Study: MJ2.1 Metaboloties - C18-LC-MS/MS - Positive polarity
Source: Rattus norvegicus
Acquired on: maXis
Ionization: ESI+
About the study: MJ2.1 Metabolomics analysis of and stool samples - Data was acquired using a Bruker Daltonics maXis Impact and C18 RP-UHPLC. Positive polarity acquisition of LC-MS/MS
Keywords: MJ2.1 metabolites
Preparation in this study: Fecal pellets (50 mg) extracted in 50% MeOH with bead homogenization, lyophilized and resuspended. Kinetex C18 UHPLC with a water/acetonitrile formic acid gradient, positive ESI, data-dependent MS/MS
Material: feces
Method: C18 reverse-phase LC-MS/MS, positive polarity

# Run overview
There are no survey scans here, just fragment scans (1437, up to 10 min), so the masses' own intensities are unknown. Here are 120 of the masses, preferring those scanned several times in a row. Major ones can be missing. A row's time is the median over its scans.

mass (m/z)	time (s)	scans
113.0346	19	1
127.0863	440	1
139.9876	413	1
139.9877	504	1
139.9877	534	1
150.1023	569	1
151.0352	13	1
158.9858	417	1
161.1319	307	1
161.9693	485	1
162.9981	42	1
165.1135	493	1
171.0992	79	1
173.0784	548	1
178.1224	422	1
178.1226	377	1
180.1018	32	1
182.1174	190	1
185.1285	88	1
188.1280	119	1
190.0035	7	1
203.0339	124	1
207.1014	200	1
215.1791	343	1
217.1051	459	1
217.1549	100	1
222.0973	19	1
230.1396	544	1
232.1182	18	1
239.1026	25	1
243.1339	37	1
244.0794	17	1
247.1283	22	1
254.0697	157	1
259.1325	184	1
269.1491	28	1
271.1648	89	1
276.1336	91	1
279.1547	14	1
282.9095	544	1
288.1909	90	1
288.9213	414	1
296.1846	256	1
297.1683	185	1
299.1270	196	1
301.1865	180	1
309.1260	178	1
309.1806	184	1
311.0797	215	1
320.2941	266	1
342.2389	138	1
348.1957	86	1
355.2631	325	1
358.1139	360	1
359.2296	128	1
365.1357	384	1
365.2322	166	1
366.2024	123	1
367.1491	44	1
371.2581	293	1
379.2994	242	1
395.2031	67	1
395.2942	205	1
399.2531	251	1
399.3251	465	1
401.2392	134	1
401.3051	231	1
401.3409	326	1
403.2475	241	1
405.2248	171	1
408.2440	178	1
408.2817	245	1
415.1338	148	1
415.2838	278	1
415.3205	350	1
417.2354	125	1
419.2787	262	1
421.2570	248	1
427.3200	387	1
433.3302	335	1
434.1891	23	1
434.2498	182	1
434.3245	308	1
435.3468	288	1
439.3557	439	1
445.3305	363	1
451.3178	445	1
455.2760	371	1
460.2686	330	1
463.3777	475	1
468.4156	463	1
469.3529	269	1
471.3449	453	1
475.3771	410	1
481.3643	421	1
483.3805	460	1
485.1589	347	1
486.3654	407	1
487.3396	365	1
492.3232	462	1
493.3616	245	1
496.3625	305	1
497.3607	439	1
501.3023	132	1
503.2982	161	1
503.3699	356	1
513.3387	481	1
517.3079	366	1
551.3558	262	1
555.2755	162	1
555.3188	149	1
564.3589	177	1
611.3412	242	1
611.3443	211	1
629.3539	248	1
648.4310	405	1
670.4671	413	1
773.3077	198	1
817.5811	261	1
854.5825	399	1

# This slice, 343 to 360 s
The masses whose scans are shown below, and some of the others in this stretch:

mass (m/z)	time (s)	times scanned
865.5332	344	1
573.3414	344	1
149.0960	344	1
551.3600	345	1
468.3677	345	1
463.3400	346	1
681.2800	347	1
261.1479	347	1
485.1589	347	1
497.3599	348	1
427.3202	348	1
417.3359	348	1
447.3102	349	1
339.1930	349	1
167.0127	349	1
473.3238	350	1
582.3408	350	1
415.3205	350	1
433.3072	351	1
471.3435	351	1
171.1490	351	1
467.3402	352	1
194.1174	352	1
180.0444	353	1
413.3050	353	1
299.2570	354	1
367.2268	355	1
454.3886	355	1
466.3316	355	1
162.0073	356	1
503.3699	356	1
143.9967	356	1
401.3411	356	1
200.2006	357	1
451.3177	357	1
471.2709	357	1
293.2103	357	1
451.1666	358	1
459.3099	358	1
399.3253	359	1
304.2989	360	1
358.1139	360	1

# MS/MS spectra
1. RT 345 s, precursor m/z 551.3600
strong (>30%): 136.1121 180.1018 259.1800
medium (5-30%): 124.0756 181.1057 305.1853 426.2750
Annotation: Small ions: 136.1121 C9H14N+, 124.0756 C7H10NO+. No confident formula. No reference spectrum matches.

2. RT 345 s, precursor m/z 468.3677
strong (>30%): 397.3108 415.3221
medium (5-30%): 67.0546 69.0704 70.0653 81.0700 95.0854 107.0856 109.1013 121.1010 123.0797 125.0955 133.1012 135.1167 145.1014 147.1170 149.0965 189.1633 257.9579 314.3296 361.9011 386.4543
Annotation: Tentatively trihydroxycholestanoic acid, CC(CCCC(C)C1CCC2C3C(O)CC4CC(O)CCC4(C)C3CC(O)C12C)C(=O)O or a related isomer (C27H46O5, [M+NH4]+). Confidence 0.58.
Fragment ions:
  67.0546 = C5H7+
  69.0704 = C5H9+
  81.0700 = C6H9+
  95.0854 = C7H11+
  107.0856 = C8H11+
  109.1013 = C8H13+
  121.1010 = C9H13+
  123.0797 = C8H11O+
  125.0955 = C8H13O+
  133.1012 = C10H13+
  135.1167 = C10H15+
  145.1014 = C11H13+
  147.1170 = C11H15+
  149.0965 = C10H13O+
  189.1633 = C14H21+
  397.3108 = C27H41O2+
  415.3221 = C27H43O3+

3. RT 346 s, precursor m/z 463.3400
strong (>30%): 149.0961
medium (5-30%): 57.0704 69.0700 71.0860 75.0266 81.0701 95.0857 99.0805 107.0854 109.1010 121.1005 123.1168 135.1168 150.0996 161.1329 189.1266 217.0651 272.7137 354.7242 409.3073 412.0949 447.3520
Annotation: Small ions: 161.1329 C12H17+, 149.0961 C10H13O+, 135.1168 C10H15+, 123.1168 C9H15+, 121.1005 C9H13+, 109.1010 C8H13+, 107.0854 C8H11+, 99.0805 C6H11O+, 95.0857 C7H11+, 81.0701 C6H9+, 71.0860 C5H11+, 69.0700 C5H9+, 57.0704 C4H9+. Ranked ion formulas (unconfirmed): C28H47O5+, score 0.35. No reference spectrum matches.

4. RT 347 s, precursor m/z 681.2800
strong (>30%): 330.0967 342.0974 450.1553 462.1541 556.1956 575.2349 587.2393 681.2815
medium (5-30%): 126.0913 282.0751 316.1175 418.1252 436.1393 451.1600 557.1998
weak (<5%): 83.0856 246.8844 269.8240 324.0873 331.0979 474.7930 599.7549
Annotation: Ion formula probably C39H41N2O9+. Confidence 0.66.
Fragment ions:
  83.0856 = C6H11+
  126.0913 = C7H12NO+
  282.0751 = C16H12NO4+
  316.1175 = C17H18NO5+
  324.0873 = C18H14NO5+
  330.0967 = C17H16NO6+
  342.0974 = C18H16NO6+
  436.1393 = C24H22NO7+
  450.1553 = C25H24NO7+
  462.1541 = C26H24NO7+
  556.1956 = C32H30NO8+
  587.2393 = C33H35N2O8+
  681.2815 = precursor

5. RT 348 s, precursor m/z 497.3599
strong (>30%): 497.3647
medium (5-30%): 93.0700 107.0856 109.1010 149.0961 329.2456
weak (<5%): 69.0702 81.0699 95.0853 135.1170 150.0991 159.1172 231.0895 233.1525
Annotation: Small ions: 159.1172 C12H15+, 149.0961 C10H13O+, 135.1170 C10H15+, 109.1010 C8H13+, 107.0856 C8H11+, 95.0853 C7H11+, 93.0700 C7H9+, 81.0699 C6H9+, 69.0702 C5H9+. Ranked ion formulas (unconfirmed): C30H50NaO4+, score 0.36. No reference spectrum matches.

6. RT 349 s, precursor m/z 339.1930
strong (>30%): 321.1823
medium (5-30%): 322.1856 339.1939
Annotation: Ion formula probably C20H28NaO3+. Confidence 0.64.
Fragment ions:
  321.1823 = C20H26NaO2+
  339.1939 = precursor

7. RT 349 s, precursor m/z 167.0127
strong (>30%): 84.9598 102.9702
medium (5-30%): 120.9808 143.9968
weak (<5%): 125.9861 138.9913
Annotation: Reads as inorganic or metal-containing ion. Confidence 0.80.

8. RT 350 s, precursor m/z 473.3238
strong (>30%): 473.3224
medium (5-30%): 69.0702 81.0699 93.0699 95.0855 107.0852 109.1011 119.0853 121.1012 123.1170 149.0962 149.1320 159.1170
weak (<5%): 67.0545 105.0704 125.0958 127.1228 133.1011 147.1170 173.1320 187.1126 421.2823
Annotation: Elutes with scan 2, and the two masses fit one molecule, C27H46O5, as [M+NH4]+ there and [M+Na]+ here. [M+Na]+ of C27H46O5; best candidate, uncertain: trihydroxycholestanoic acid, CC(CCCC(C)C1CCC2C3C(O)CC4CC(O)CCC4(C)C3CC(O)C12C)C(=O)O. Another ion of the same compound would help confirm this. Confidence 0.57.
Fragment ions:
  67.0545 = C5H7+
  69.0702 = C5H9+
  81.0699 = C6H9+
  93.0699 = C7H9+
  95.0855 = C7H11+
  105.0704 = C8H9+
  107.0852 = C8H11+
  109.1011 = C8H13+
  119.0853 = C9H11+
  121.1012 = C9H13+
  123.1170 = C9H15+
  125.0958 = C8H13O+
  133.1011 = C10H13+
  147.1170 = C11H15+
  149.0962 = C10H13O+
  149.1320 = C11H17+
  159.1170 = C12H15+
  173.1320 = C13H17+
  187.1126 = C13H15O+
  473.3224 = precursor

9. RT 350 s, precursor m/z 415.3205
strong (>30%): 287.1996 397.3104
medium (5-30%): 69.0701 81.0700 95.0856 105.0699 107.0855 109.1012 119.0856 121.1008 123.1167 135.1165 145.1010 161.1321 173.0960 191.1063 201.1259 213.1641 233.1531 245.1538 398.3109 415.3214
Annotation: The ion is C27H43O3+. Confidence 1.00.
Fragment ions:
  69.0701 = C5H9+
  81.0700 = C6H9+
  95.0856 = C7H11+
  105.0699 = C8H9+
  107.0855 = C8H11+
  109.1012 = C8H13+
  119.0856 = C9H11+
  121.1008 = C9H13+
  123.1167 = C9H15+
  135.1165 = C10H15+
  145.1010 = C11H13+
  161.1321 = C12H17+
  173.0960 = C12H13O+
  191.1063 = C12H15O2+
  213.1641 = C16H21+
  233.1531 = C15H21O2+
  245.1538 = C16H21O2+
  287.1996 = C19H27O2+
  397.3104 = C27H41O2+
  415.3214 = precursor

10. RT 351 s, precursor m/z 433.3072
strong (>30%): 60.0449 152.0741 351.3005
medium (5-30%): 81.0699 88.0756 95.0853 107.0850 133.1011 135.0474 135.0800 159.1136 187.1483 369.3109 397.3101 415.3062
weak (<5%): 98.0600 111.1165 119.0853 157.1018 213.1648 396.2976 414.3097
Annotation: Small ions: 133.1011 C10H13+, 107.0850 C8H11+, 95.0853 C7H11+, 88.0756 C4H10NO+, 81.0699 C6H9+, 60.0449 C2H6NO+. No confident formula. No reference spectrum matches.

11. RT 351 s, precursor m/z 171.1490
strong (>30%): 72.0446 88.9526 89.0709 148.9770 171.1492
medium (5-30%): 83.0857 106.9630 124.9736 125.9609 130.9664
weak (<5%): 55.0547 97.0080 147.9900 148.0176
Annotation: Ion C9H19N2O+, likely [M+H]+ of C9H18N2O; structure open. Confidence 0.86.
Structure candidates for C9H18N2O [M+H]+, most likely first:
  3-Cyclohexyl-1,1-dimethylurea, CN(C)C(=O)NC1CCCCC1: 0.31
  1-Cyclohexyl-3-ethylurea, CCNC(=O)NC1CCCCC1: 0.04
  not listed: 0.65
Fragment ions:
  55.0547 = C4H7+
  72.0446 = C3H6NO+
  83.0857 = C6H11+
  89.0709 = C3H9N2O+
  171.1492 = precursor

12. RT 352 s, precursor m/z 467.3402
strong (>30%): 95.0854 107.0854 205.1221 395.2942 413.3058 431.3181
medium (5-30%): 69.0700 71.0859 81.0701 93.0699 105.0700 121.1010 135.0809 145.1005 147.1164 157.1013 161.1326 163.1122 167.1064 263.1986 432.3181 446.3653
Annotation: Losses from the precursor: 2 H2O to 431.3181. Small ions: 163.1122 C11H15O+, 161.1326 C12H17+, 157.1013 C12H13+, 147.1164 C11H15+, 145.1005 C11H13+, 135.0809 C9H11O+, 121.1010 C9H13+, 107.0854 C8H11+, 105.0700 C8H9+, 95.0854 C7H11+, 93.0699 C7H9+, 81.0701 C6H9+, 71.0859 C5H11+, 69.0700 C5H9+. No confident formula. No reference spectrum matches.

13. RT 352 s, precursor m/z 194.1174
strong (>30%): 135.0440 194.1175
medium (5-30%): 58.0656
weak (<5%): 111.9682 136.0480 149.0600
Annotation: [M]+ of C11H16NO2; best candidate, uncertain: (4-carboxyphenyl)methyl-trimethylazanium, C[N+](C)(C)Cc1ccc(C(=O)O)cc1. Confidence 0.58.
Structure candidates for C11H16NO2 [M]+, most likely first:
  (4-carboxyphenyl)methyl-trimethylazanium, C[N+](C)(C)Cc1ccc(C(=O)O)cc1: 0.58
  (3-carboxyphenyl)methyl-trimethylazanium, C[N+](C)(C)Cc1cccc(C(=O)O)c1: 0.06
  not listed: 0.36
Fragment ions:
  58.0656 = C3H8N+
  135.0440 = C8H7O2+
  149.0600 = C9H9O2+
  194.1175 = precursor

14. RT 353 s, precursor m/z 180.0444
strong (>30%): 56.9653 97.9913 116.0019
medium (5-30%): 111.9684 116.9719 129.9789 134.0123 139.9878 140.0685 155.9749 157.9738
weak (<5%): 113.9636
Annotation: Reads as calcium adduct ion (CaC6H10N3O+). Confidence 0.52.

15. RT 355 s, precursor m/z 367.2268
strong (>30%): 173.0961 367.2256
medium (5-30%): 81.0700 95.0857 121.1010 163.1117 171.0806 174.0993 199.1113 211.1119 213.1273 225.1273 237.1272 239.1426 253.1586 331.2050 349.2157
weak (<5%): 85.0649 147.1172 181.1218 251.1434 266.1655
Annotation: The ion is C24H31O3+. Confidence 1.00. Class: Steroids and steroid derivatives.
Fragment ions:
  81.0700 = C6H9+
  85.0649 = C5H9O+
  95.0857 = C7H11+
  121.1010 = C9H13+
  147.1172 = C11H15+
  163.1117 = C11H15O+
  171.0806 = C12H11O+
  173.0961 = C12H13O+
  181.1218 = C11H17O2+
  199.1113 = C14H15O+
  211.1119 = C15H15O+
  213.1273 = C15H17O+
  225.1273 = C16H17O+
  237.1272 = C17H17O+
  239.1426 = C17H19O+
  251.1434 = C18H19O+
  253.1586 = C18H21O+
  331.2050 = C24H27O+
  349.2157 = C24H29O2+
  367.2256 = precursor

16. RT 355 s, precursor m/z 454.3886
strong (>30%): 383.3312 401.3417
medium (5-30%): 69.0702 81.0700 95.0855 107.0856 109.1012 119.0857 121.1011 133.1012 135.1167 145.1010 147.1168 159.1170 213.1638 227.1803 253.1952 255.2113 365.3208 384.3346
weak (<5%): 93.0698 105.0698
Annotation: [M+NH4]+ of C27H48O4: 5beta-cholestane-3alpha,7alpha,12alpha,26-tetrol, CC(CO)CCCC(C)C1CCC2C3C(O)CC4CC(O)CCC4(C)C3CC(O)C12C, or an isomer much like it. Confidence 0.93.
Structure candidates for C27H48O4 [M+NH4]+, most likely first:
  5beta-cholestane-3alpha,7alpha,12alpha,26-tetrol, CC(CO)CCCC(C)C1CCC2C3C(O)CC4CC(O)CCC4(C)C3CC(O)C12C: 0.42
  5beta-Cholestane-3alpha,7alpha,12alpha,23-tetrol, CC(C)CC(O)CC(C)C1CCC2C3C(O)CC4CC(O)CCC4(C)C3CC(O)C12C: 0.05
  Cholestane-3,7,12,25-tetrol, CC(CCCC(C)(C)O)C1CCC2C3C(O)CC4CC(O)CCC4(C)C3CC(O)C12C: 0.04
  5alpha-Cholestane-3alpha,7alpha,16alpha,26-tetrol, CC(CO)CCCC(C)C1C(O)CC2C3C(O)CC4CC(O)CCC4(C)C3CCC21C: 0.04
  5beta-cholestane-3alpha,7alpha,12alpha,24-tetrol, CC(C)C(O)CCC(C)C1CCC2C3C(O)CC4CC(O)CCC4(C)C3CC(O)C12C: 0.03
  not listed: 0.42
Fragment ions:
  69.0702 = C5H9+
  81.0700 = C6H9+
  93.0698 = C7H9+
  95.0855 = C7H11+
  105.0698 = C8H9+
  107.0856 = C8H11+
  109.1012 = C8H13+
  119.0857 = C9H11+
  121.1011 = C9H13+
  133.1012 = C10H13+
  135.1167 = C10H15+
  145.1010 = C11H13+
  147.1168 = C11H15+
  159.1170 = C12H15+
  213.1638 = C16H21+
  227.1803 = C17H23+
  365.3208 = C27H41+
  383.3312 = C27H43O+
  401.3417 = C27H45O2+

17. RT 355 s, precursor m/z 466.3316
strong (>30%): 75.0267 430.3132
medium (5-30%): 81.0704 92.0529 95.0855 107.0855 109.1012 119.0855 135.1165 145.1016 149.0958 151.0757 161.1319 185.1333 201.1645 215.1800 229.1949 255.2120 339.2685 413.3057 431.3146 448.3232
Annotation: Ion C27H48NO3S+, likely [M+H]+ of C27H47NO3S; structure open. Confidence 0.81. Class: Steroids and steroid derivatives.
Structure candidates for C27H47NO3S [M+H]+, most likely first:
  CSCCNC(=O)CCC(C)C1CCC2C3CCC4CC(O)CCC4(C)C3CC(O)C12C: 0.16
  CSCCNC(=O)CCC(C)C1CCC2C3C(O)CC4CC(O)CCC4(C)C3CCC12C: 0.11
  CSCCNC(=O)CCC(C)C1CCC2C3CC(O)C4CC(O)CCC4(C)C3CCC12C (in silico): 0.03
  not listed: 0.70
Fragment ions:
  75.0267 = C3H7S+
  81.0704 = C6H9+
  92.0529 = C3H10NS+
  95.0855 = C7H11+
  107.0855 = C8H11+
  109.1012 = C8H13+
  119.0855 = C9H11+
  135.1165 = C10H15+
  145.1016 = C11H13+
  149.0958 = C10H13O+
  151.0757 = C9H11O2+
  161.1319 = C12H17+
  185.1333 = C14H17+
  201.1645 = C15H21+
  215.1800 = C16H23+
  229.1949 = C17H25+
  339.2685 = C24H35O+
  430.3132 = C27H44NOS+
  448.3232 = C27H46NO2S+

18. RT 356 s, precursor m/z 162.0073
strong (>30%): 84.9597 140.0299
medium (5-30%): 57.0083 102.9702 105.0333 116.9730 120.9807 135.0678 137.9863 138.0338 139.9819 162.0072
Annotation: Reads as inorganic or metal-containing ion. Confidence 0.80.

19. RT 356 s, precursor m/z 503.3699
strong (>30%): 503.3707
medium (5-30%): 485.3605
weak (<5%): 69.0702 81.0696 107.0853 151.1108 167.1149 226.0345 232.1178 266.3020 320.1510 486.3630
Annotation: Ion formula probably C29H52NaO5+. This scan alone may not settle the call. Confidence 0.69.
Fragment ions:
  69.0702 = C5H9+
  81.0696 = C6H9+
  107.0853 = C8H11+
  151.1108 = C10H15O+
  485.3605 = C29H50NaO4+
  503.3707 = precursor

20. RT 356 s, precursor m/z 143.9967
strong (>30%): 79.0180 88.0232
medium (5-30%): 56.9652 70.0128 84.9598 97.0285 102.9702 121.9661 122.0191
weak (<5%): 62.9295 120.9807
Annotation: Small ions: 97.0285 C5H5O2+, 79.0180 C5H3O+. No confident formula. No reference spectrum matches.

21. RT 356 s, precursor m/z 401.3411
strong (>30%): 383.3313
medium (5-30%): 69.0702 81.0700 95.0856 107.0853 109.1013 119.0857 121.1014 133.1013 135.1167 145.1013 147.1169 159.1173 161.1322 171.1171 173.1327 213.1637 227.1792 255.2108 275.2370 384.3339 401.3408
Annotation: Appears at about the same time as scan 16, and together they fit one molecule, C27H48O4, as [M+NH4]+ there and [M+H-2H2O]+ here. That would make the ion C27H45O2+.
Fragment ions:
  69.0702 = C5H9+
  81.0700 = C6H9+
  95.0856 = C7H11+
  107.0853 = C8H11+
  109.1013 = C8H13+
  119.0857 = C9H11+
  121.1014 = C9H13+
  133.1013 = C10H13+
  135.1167 = C10H15+
  145.1013 = C11H13+
  147.1169 = C11H15+
  159.1173 = C12H15+
  161.1322 = C12H17+
  171.1171 = C13H15+
  173.1327 = C13H17+
  213.1637 = C16H21+
  227.1792 = C17H23+
  255.2108 = C19H27+
  275.2370 = C19H31O+
  383.3313 = C27H43O+
  401.3408 = precursor

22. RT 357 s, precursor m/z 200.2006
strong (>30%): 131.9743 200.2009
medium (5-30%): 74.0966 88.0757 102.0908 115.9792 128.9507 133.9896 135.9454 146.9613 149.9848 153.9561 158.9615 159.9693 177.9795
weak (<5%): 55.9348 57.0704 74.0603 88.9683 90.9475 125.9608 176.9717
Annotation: The ion is C12H26NO+. This scan alone may not settle the call. Some main peaks are unassigned, so the spectrum may be mixed.

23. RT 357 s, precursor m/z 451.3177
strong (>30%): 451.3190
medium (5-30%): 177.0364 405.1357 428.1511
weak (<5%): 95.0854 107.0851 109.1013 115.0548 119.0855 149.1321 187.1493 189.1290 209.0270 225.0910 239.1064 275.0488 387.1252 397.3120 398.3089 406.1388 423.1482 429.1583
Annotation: The ion is C28H44NaO3+. Another ion of the same compound would help confirm this.

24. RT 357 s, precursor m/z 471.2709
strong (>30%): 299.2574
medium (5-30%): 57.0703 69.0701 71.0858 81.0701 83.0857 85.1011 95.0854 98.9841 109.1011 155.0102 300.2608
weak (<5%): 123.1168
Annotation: Lipid LPG 15:0 (C21H43O9P, [M+H]+); chains and positions are not fixed. Confidence 0.93.
Fragment ions:
  57.0703 = C4H9+
  69.0701 = C5H9+
  71.0858 = C5H11+
  81.0701 = C6H9+
  83.0857 = C6H11+
  85.1011 = C6H13+
  95.0854 = C7H11+
  98.9841 = H4O4P+
  109.1011 = C8H13+
  123.1168 = C9H15+
  155.0102 = C3H8O5P+
  299.2574 = C18H35O3+

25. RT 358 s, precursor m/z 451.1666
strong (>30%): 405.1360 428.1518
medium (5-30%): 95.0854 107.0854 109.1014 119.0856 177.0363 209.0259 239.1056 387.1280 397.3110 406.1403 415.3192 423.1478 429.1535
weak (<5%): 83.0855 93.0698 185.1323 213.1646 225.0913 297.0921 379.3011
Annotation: Small ions: 119.0856 C9H11+, 109.1014 C8H13+, 107.0854 C8H11+, 95.0854 C7H11+. No confident formula. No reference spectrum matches.

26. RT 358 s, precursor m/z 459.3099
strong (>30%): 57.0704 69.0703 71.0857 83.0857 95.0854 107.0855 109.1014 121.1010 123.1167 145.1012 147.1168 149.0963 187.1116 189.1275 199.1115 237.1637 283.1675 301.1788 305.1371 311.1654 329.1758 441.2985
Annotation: Ion formula probably C28H43O5+. Confidence 0.50.
Fragment ions:
  57.0704 = C4H9+
  69.0703 = C5H9+
  71.0857 = C5H11+
  83.0857 = C6H11+
  95.0854 = C7H11+
  107.0855 = C8H11+
  109.1014 = C8H13+
  121.1010 = C9H13+
  123.1167 = C9H15+
  145.1012 = C11H13+
  147.1168 = C11H15+
  149.0963 = C10H13O+
  187.1116 = C13H15O+
  189.1275 = C13H17O+
  199.1115 = C14H15O+
  237.1637 = C18H21+
  301.1788 = C19H25O3+
  305.1371 = C17H21O5+
  329.1758 = C20H25O4+
  441.2985 = C28H41O4+

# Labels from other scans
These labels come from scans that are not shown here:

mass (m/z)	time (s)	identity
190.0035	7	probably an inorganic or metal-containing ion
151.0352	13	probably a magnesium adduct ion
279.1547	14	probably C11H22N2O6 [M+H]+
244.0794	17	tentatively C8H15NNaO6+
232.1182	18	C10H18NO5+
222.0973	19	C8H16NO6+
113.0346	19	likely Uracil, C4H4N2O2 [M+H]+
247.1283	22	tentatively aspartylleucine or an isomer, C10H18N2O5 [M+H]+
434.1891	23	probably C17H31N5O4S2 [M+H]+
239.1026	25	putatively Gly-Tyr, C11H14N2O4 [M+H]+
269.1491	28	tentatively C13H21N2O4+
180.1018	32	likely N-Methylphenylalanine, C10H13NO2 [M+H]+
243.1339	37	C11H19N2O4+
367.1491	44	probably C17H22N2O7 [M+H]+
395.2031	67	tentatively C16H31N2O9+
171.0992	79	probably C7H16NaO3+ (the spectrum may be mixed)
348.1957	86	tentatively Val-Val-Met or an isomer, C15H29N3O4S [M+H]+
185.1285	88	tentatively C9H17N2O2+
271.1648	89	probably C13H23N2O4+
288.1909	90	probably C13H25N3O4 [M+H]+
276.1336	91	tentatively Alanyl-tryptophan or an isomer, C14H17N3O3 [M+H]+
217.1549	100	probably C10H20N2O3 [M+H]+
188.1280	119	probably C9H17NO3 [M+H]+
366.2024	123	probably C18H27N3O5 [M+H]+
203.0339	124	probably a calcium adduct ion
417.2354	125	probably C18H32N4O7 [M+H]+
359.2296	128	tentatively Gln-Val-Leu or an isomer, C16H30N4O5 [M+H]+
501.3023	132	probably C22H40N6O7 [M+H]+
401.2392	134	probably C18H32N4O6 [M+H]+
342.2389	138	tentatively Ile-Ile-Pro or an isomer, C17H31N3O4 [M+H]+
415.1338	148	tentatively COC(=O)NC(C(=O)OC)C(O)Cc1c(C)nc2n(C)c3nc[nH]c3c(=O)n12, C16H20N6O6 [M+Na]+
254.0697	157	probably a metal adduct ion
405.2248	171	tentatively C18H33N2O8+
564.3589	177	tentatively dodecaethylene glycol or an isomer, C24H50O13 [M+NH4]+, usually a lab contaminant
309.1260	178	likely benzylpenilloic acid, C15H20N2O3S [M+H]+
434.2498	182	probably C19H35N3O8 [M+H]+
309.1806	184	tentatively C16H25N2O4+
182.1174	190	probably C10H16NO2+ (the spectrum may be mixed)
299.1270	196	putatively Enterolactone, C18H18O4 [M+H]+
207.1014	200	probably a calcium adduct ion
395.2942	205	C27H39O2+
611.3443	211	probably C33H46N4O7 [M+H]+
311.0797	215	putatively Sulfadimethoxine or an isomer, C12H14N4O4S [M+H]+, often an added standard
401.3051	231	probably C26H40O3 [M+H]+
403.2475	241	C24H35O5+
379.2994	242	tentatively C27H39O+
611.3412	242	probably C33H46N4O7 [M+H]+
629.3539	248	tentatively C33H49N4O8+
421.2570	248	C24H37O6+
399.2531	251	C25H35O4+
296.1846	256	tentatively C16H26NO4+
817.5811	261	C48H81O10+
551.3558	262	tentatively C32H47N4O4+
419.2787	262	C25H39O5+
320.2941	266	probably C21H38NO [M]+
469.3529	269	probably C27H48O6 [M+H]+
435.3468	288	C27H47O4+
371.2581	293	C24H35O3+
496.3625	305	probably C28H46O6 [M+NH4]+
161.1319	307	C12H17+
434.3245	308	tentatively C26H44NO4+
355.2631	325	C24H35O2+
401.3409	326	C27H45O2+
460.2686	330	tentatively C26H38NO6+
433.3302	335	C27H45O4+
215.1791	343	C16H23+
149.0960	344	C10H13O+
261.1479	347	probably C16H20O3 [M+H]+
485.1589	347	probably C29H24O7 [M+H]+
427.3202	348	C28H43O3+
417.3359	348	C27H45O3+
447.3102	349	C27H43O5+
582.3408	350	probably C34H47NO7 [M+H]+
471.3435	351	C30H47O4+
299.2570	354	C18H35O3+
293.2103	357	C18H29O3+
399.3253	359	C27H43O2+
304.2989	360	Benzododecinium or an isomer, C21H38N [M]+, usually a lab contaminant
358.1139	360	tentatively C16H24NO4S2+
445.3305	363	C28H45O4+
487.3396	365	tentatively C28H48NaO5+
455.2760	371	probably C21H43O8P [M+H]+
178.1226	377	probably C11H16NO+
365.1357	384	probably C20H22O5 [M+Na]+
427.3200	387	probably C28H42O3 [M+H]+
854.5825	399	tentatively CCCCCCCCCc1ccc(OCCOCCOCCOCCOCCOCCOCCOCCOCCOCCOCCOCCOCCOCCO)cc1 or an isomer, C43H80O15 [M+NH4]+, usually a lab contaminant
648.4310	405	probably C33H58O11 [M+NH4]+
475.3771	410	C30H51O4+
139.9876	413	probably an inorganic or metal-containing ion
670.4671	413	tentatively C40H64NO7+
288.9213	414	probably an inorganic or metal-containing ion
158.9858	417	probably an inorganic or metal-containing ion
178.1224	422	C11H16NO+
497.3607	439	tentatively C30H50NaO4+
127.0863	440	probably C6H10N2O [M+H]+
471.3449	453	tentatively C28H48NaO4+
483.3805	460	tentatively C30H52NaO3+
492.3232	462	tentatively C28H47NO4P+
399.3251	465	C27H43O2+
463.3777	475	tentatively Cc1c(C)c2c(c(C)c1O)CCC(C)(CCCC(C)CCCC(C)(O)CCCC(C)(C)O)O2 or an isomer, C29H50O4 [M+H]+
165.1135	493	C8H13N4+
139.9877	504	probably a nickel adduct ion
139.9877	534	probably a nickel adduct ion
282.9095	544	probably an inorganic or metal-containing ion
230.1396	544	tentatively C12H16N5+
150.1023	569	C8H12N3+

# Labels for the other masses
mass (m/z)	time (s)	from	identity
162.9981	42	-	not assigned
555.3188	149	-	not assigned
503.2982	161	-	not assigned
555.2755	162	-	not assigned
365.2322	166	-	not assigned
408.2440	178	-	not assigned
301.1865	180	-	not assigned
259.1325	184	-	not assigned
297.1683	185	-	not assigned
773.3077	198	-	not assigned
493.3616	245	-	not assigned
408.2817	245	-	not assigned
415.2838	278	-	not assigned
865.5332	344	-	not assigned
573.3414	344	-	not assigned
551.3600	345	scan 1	not assigned
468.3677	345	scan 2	tentatively trihydroxycholestanoic acid or an isomer, C27H46O5 [M+NH4]+
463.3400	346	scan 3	not assigned
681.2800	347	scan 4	tentatively C39H41N2O9+
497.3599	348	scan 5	not assigned
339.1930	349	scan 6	tentatively C20H28NaO3+
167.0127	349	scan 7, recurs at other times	probably an inorganic or metal-containing ion (perhaps background, or a peak's tail)
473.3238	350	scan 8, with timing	probably [M+Na]+ of the molecule that gives 468.3677 (tentatively trihydroxycholestanoic acid or an isomer)
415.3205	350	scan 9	C27H43O3+
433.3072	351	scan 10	not assigned
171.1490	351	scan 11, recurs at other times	probably C9H18N2O [M+H]+ (perhaps background, or a peak's tail)
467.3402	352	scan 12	not assigned
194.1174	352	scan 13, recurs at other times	tentatively (4-carboxyphenyl)methyl-trimethylazanium, C11H16NO2 [M]+, usually a lab contaminant (perhaps background, or a peak's tail)
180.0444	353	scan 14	probably a calcium adduct ion
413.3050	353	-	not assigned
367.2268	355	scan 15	C24H31O3+
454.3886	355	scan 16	5beta-cholestane-3alpha,7alpha,12alpha,26-tetrol or an isomer, C27H48O4 [M+NH4]+
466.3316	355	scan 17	probably C27H47NO3S [M+H]+
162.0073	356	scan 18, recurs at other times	probably an inorganic or metal-containing ion (perhaps background, or a peak's tail)
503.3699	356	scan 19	tentatively C29H52NaO5+
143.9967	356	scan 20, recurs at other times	not assigned (perhaps background, or a peak's tail)
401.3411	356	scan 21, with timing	probably [M+H-2H2O]+ of the molecule that gives 454.3886 (C27H48O4)
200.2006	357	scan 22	probably C12H26NO+ (the spectrum may be mixed)
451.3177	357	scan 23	probably C28H44NaO3+
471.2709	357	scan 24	LPG 15:0, C21H43O9P [M+H]+
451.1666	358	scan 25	not assigned
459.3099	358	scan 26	tentatively C28H43O5+
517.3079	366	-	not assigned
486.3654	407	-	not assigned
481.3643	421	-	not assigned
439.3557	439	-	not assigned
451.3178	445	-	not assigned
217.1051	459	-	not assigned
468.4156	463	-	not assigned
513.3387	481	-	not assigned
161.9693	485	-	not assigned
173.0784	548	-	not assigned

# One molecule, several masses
- At 345 s, 2 masses probably come from one molecule, tentatively trihydroxycholestanoic acid or an isomer (C27H46O5): 468.3677 [M+NH4]+ and 473.3238 [M+Na]+.
- At 355 s, 2 masses probably come from one molecule, 5beta-cholestane-3alpha,7alpha,12alpha,26-tetrol or an isomer (C27H48O4): 454.3886 [M+NH4]+ and 401.3411 [M+H-2H2O]+.